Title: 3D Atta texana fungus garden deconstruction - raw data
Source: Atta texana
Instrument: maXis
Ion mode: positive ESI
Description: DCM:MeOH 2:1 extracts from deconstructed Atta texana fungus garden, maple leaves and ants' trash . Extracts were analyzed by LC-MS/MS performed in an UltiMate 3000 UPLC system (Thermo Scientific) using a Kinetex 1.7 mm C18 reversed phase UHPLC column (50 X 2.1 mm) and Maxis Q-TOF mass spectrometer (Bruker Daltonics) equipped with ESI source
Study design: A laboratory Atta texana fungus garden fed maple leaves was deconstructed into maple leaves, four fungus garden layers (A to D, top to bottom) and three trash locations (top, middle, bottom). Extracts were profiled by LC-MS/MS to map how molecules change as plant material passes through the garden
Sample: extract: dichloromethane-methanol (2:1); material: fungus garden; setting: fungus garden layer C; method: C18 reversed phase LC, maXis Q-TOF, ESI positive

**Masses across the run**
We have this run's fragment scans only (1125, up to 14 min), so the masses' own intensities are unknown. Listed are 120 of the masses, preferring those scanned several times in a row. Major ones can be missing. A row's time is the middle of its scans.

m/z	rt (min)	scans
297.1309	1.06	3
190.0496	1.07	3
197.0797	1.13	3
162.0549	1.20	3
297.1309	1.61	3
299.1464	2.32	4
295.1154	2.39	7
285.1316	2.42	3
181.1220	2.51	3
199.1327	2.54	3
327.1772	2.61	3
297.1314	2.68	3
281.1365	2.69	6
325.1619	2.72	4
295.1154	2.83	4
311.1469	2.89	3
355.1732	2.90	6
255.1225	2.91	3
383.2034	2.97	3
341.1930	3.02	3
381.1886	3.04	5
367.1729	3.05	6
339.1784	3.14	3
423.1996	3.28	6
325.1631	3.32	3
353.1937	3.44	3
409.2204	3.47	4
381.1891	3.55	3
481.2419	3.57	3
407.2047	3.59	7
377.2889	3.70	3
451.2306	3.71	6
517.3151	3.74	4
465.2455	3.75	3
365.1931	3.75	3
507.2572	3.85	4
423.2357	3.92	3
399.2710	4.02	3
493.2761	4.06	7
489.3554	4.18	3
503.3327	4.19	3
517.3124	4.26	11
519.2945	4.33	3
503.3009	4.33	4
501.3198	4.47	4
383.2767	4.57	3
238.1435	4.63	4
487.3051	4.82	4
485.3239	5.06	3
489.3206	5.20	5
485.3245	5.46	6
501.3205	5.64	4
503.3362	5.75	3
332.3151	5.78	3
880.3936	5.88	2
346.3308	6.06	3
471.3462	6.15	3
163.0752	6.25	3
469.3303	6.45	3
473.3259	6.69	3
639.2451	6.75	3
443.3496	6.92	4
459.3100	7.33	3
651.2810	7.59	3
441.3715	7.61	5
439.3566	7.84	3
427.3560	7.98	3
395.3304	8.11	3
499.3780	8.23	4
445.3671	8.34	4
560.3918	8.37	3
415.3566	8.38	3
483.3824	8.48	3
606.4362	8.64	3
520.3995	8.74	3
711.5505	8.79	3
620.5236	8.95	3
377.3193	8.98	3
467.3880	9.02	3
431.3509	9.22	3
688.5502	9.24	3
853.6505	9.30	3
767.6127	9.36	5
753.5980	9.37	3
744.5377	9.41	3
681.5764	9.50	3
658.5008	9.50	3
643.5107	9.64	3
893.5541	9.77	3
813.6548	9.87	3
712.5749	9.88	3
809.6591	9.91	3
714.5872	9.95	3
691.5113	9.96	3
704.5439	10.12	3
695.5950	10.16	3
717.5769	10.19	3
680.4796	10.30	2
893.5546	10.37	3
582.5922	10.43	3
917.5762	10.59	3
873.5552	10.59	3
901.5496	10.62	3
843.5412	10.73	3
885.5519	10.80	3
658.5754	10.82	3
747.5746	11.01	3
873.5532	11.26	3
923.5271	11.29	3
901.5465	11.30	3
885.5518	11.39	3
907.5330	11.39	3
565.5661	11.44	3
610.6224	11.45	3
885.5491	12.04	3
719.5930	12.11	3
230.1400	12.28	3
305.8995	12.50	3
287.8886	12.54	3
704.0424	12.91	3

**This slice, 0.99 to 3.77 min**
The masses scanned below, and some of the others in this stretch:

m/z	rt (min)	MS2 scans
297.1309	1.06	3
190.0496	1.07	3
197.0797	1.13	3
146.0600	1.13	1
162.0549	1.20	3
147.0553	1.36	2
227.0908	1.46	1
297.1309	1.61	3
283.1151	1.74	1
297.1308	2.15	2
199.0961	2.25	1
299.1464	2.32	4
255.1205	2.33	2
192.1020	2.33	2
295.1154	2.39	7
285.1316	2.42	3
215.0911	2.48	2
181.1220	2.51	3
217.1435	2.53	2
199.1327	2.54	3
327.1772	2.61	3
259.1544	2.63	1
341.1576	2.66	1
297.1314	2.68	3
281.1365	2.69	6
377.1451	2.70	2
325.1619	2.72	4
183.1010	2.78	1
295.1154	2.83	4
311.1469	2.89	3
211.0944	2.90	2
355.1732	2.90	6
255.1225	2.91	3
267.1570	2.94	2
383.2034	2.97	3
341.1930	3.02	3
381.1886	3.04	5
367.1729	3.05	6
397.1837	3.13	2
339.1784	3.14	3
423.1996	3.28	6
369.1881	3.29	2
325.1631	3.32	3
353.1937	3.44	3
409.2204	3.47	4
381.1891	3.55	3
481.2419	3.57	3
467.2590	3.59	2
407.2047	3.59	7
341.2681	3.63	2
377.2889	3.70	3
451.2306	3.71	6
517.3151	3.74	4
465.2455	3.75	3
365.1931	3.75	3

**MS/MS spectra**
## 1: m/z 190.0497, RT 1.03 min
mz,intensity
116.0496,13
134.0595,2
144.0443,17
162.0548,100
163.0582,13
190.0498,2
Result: Likely Kynurenic acid, O=C(O)c1cc(=O)c2ccccc2[nH]1 (C10H7NO3, [M+H]+). Likely class: Quinolines and derivatives.
Structure candidates for C10H7NO3 [M+H]+, most likely first:
80% Kynurenic acid, O=C(O)c1cc(=O)c2ccccc2[nH]1
5% 8-hydroxy-2-quinolinecarboxylic acid, O=C(O)c1ccc2cccc(O)c2n1
15% none of these
Peak formulas, by exact mass:
m/z 190.0498 C10H8NO3+ (precursor)
m/z 162.0548 C9H8NO2+ loss of CO
m/z 144.0443 C9H6NO+ loss of CH2O2
m/z 116.0496 C8H6N+ loss of C2H2O3

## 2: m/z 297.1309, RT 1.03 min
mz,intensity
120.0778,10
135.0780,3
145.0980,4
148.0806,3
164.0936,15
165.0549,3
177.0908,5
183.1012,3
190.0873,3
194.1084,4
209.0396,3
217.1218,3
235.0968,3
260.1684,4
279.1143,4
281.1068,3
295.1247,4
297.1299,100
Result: Losses from the precursor: C6H10O5 to 135.0780.

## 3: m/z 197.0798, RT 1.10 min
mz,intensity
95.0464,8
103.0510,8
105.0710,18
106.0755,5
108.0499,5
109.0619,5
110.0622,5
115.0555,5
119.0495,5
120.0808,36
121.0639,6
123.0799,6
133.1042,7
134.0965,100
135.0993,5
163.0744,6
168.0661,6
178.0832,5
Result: By mass alone: 168.0661 C8H10NO3+, 134.0965 C9H12N+, 120.0808 C8H10N+. Possible markers: 120.0808 (phenylalanine immonium).

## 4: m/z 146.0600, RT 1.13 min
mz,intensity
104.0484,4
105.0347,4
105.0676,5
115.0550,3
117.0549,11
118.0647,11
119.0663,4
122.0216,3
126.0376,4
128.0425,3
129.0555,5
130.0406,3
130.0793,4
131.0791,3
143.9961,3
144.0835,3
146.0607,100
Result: Ion formula C9H8NO+; adduct and structure open.

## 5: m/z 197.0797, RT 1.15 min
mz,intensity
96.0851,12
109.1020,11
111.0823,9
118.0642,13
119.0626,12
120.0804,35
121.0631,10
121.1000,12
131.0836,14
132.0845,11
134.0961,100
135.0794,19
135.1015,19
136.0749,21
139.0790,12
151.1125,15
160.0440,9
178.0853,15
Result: By mass alone: 134.0961 C9H12N+, 120.0804 C8H10N+, 118.0642 C8H8N+. Possible markers: 120.0804 (phenylalanine immonium).

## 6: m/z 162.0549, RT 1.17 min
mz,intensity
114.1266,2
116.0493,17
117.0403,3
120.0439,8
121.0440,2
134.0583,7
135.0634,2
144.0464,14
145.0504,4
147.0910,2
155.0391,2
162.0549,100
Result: Ion formula C9H8NO2+; adduct and structure open. This scan alone may not settle the call.

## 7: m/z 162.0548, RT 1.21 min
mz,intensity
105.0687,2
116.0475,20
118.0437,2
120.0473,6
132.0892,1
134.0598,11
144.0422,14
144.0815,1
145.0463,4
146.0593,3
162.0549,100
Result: Ion formula C9H8NO2+; adduct and structure open. This scan alone may not settle the call.

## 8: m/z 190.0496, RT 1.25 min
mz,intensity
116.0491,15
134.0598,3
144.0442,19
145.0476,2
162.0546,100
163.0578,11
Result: Likely Kynurenic acid, O=C(O)c1cc(=O)c2ccccc2[nH]1 (C10H7NO3, [M+H]+). Likely class: Quinolines and derivatives.
Structure candidates for C10H7NO3 [M+H]+, most likely first:
80% Kynurenic acid, O=C(O)c1cc(=O)c2ccccc2[nH]1
5% 8-hydroxy-2-quinolinecarboxylic acid, O=C(O)c1ccc2cccc(O)c2n1
15% none of these
Peak formulas, by exact mass:
m/z 162.0546 C9H8NO2+ loss of CO
m/z 144.0442 C9H6NO+ loss of CH2O2
m/z 116.0491 C8H6N+ loss of C2H2O3

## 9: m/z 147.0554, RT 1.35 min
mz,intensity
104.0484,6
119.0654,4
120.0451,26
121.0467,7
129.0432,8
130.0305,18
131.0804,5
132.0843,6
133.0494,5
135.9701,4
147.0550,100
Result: Ion C8H7N2O+, likely [M+H]+ of C8H6N2O; structure open.

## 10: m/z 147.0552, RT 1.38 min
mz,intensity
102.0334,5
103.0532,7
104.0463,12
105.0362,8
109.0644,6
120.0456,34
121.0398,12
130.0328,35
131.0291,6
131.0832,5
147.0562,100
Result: Ion C8H7N2O+, likely [M+H]+ of C8H6N2O; structure open.

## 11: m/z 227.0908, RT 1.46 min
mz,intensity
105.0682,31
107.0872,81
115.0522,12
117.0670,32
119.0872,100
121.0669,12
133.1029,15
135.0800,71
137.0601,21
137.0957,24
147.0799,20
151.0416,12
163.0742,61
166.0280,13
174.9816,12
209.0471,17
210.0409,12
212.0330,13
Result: Losses from the precursor: CH2O2 + H2O to 163.0742. By mass alone: 137.0601 C8H9O2+.

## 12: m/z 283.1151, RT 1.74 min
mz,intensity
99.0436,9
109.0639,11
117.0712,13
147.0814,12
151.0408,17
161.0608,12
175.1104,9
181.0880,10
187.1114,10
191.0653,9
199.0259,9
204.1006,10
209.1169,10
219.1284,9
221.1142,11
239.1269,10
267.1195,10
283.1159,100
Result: Best ion formula, uncertain: C12H20NaO6+.

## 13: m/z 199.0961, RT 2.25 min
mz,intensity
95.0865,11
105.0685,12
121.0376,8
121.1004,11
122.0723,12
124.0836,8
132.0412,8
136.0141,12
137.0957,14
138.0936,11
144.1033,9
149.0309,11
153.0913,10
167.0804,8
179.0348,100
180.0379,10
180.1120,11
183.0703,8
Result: Best ion formula, uncertain: C10H15O4+. Some main peaks are unassigned, so the spectrum may be mixed.

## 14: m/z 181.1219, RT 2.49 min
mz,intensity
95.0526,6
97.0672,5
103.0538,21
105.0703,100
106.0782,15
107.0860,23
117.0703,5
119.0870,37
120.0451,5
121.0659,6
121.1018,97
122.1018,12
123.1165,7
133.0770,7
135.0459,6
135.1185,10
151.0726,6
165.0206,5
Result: Ion formula C11H17O2+; adduct and structure open.
Peak formulas, by exact mass:
m/z 123.1165 C9H15+ loss of C2H2O2
m/z 117.0703 C9H9+
m/z 107.0860 C8H11+ loss of C3H6O2
m/z 106.0782 C8H10+•
m/z 105.0703 C8H9+ loss of C3H8O2
m/z 103.0538 C8H7+

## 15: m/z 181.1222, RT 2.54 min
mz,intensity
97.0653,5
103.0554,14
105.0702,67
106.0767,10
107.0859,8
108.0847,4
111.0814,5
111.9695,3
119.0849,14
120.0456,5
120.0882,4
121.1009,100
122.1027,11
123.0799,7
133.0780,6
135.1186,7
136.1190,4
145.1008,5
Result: Ion formula C11H17O2+; adduct and structure open.
Peak formulas, by exact mass:
m/z 145.1008 C11H13+ loss of 2 H2O
m/z 123.0799 C8H11O+ loss of C3H6O
m/z 119.0849 C9H11+ loss of C2H6O2
m/z 107.0859 C8H11+ loss of C3H6O2
m/z 105.0702 C8H9+ loss of C3H8O2
m/z 97.0653 C6H9O+ loss of C5H8O

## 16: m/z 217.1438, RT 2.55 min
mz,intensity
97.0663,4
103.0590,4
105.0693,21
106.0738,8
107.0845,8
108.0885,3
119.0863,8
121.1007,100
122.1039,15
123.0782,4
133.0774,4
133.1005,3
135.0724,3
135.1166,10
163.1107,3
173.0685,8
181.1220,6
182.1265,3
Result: Ion formula C11H21O4+; adduct and structure open. Another ion of the same compound would help confirm this.
Peak formulas, by exact mass:
m/z 181.1220 C11H17O2+ loss of 2 H2O
m/z 135.1166 C10H15+
m/z 119.0863 C9H11+
m/z 107.0845 C8H11+
m/z 105.0693 C8H9+

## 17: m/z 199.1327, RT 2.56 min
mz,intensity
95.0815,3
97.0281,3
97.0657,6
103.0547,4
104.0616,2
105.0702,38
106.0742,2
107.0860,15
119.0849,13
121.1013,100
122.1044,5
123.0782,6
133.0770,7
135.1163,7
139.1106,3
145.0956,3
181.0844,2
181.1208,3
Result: Ion formula C11H19O3+; adduct and structure open.
Peak formulas, by exact mass:
m/z 135.1163 C10H15+ loss of CH2O2 + H2O
m/z 119.0849 C9H11+
m/z 107.0860 C8H11+ loss of C3H8O3
m/z 105.0702 C8H9+
m/z 103.0547 C8H7+

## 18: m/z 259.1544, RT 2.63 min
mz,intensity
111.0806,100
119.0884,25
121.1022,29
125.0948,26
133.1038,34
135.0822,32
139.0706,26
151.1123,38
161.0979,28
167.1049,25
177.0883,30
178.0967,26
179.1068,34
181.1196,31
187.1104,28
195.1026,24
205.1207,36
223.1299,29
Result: Best ion formula, uncertain: C13H23O5+. This scan alone may not settle the call. Some main peaks are unassigned, so the spectrum may be mixed.

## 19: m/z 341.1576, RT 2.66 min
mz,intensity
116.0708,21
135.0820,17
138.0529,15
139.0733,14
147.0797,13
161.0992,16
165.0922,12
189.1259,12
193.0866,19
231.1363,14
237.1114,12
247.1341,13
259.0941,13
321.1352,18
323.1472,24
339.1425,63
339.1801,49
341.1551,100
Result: Losses from the precursor: H2O to 323.1472. By mass alone: 116.0708 C5H10NO2+.

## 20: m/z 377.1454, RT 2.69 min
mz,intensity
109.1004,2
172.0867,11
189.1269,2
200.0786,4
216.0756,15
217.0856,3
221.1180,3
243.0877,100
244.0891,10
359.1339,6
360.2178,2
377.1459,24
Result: C17H20N4O6, seen as [M+H]+; assigned to Riboflavin, Cc1cc2nc3c(=O)[nH]c(=O)nc-3n(CC(O)C(O)C(O)CO)c2cc1C. Likely class: Pteridines and derivatives.
Structure candidates for C17H20N4O6 [M+H]+, most likely first:
92% Riboflavin, Cc1cc2nc3c(=O)[nH]c(=O)nc-3n(CC(O)C(O)C(O)CO)c2cc1C
8% none of these
Peak formulas, by exact mass:
m/z 377.1459 C17H21N4O6+ (precursor)
m/z 359.1339 C17H19N4O5+ loss of H2O
m/z 243.0877 C12H11N4O2+ (*n1c2nc(=O)[nH]c(=O)c-2nc2cc(C)c(C)cc21)
m/z 216.0756 C11H10N3O2+
m/z 172.0867 C10H10N3+

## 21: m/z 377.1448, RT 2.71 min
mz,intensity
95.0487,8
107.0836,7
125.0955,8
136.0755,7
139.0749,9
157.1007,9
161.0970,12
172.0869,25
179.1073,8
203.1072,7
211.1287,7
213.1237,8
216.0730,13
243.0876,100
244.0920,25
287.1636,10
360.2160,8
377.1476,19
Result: Tentatively Riboflavin, Cc1cc2nc3c(=O)[nH]c(=O)nc-3n(CC(O)C(O)C(O)CO)c2cc1C (C17H20N4O6, [M+H]+). Likely class: Pteridines and derivatives.
Structure candidates for C17H20N4O6 [M+H]+, most likely first:
67% Riboflavin, Cc1cc2nc3c(=O)[nH]c(=O)nc-3n(CC(O)C(O)C(O)CO)c2cc1C
8% Cc1cc2nc(-c3nnco3)c(=O)n(CC(O)C(O)C(O)CO)c2cc1C
6% Cc1cccc2c1nc1c(=O)n(C)c(=O)nc-1n2CC(O)C(O)C(O)CO
6% Cc1cc2nc3[nH]c(=O)n(CC(O)C(O)C(O)CO)c(=O)c3nc2cc1C
13% none of these
Peak formulas, by exact mass:
m/z 377.1476 C17H21N4O6+ (precursor)
m/z 287.1636 C16H21N3O2+•
m/z 243.0876 C12H11N4O2+
m/z 216.0730 C8H12N2O5+•
m/z 213.1237 C10H17N2O3+
m/z 203.1072 C13H15O2+
m/z 179.1073 C11H15O2+
m/z 172.0869 C10H10N3+
m/z 157.1007 C12H13+
m/z 139.0749 C8H11O2+
m/z 136.0755 C8H10NO+
m/z 125.0955 C8H13O+
m/z 95.0487 C6H7O+

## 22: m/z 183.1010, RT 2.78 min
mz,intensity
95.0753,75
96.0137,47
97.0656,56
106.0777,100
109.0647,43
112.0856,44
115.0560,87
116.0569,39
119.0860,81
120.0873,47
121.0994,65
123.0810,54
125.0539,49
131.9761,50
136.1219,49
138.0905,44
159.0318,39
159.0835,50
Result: Ion formula C10H15O3+; adduct and structure open.

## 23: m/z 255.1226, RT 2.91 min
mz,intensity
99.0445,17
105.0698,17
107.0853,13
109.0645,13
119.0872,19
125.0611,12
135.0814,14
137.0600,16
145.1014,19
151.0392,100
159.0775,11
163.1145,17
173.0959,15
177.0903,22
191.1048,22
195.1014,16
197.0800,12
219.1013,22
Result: Ion C13H19O5+, likely [M+H]+ of C13H18O5; structure open.
Peak formulas, by exact mass:
m/z 219.1013 C13H15O3+ loss of 2 H2O
m/z 197.0800 C10H13O4+ loss of C3H6O
m/z 195.1014 C11H15O3+ loss of C2H4O2
m/z 177.0903 C11H13O2+ loss of C2H6O3
m/z 173.0959 C12H13O+
m/z 151.0392 C8H7O3+
m/z 145.1014 C11H13+
m/z 137.0600 C8H9O2+
m/z 109.0645 C7H9O+
m/z 107.0853 C8H11+
m/z 105.0698 C8H9+
m/z 99.0445 C5H7O2+

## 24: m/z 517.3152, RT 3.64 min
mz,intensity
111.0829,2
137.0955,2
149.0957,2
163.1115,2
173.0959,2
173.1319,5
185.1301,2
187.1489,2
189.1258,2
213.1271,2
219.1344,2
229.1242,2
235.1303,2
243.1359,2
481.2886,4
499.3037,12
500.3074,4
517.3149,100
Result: Ion formula C30H45O7+; adduct and structure open.
Peak formulas, by exact mass:
m/z 517.3149 C30H45O7+ (precursor)
m/z 499.3037 C30H43O6+ loss of H2O
m/z 213.1271 C15H17O+
m/z 187.1489 C14H19+
m/z 173.1319 C13H17+
m/z 173.0959 C12H13O+
m/z 163.1115 C11H15O+
m/z 149.0957 C10H13O+
m/z 137.0955 C9H13O+

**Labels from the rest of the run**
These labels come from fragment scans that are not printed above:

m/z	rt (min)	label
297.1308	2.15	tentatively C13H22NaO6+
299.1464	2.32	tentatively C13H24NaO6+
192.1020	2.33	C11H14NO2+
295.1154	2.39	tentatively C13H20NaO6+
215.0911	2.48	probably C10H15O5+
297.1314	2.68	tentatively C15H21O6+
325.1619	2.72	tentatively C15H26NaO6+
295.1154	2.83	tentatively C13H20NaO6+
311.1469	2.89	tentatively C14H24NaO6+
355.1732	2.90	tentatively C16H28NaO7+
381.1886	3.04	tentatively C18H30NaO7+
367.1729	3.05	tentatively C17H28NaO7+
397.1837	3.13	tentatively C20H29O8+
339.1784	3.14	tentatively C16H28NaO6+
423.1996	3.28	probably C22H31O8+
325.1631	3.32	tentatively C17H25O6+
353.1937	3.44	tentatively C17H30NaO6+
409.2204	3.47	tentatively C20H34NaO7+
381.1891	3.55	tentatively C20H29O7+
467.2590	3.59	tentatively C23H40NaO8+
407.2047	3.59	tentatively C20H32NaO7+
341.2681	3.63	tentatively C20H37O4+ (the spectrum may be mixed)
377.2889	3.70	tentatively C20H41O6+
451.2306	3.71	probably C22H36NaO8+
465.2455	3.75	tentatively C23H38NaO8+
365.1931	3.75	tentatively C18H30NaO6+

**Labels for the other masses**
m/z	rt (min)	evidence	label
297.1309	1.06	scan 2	unlabelled
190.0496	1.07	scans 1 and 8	likely Kynurenic acid, C10H7NO3 [M+H]+
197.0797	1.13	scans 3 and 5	unlabelled
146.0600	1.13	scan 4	probably C9H8NO+
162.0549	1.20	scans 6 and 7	probably C9H8NO2+
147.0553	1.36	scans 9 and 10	probably C8H6N2O [M+H]+
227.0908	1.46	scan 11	unlabelled
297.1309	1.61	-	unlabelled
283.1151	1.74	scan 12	tentatively C12H20NaO6+
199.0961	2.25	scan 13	tentatively C10H15O4+ (the spectrum may be mixed)
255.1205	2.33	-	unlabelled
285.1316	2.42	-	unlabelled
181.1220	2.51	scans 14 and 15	C11H17O2+
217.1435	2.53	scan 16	probably C11H21O4+
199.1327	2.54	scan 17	C11H19O3+
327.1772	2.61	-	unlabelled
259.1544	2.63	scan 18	tentatively C13H23O5+ (the spectrum may be mixed)
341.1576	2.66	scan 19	unlabelled
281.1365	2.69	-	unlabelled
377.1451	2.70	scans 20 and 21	Riboflavin, C17H20N4O6 [M+H]+
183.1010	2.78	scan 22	probably C10H15O3+
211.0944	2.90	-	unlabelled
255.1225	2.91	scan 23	probably C13H18O5 [M+H]+
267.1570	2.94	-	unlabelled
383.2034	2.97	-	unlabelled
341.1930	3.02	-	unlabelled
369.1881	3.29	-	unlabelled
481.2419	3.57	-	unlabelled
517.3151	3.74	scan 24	C30H45O7+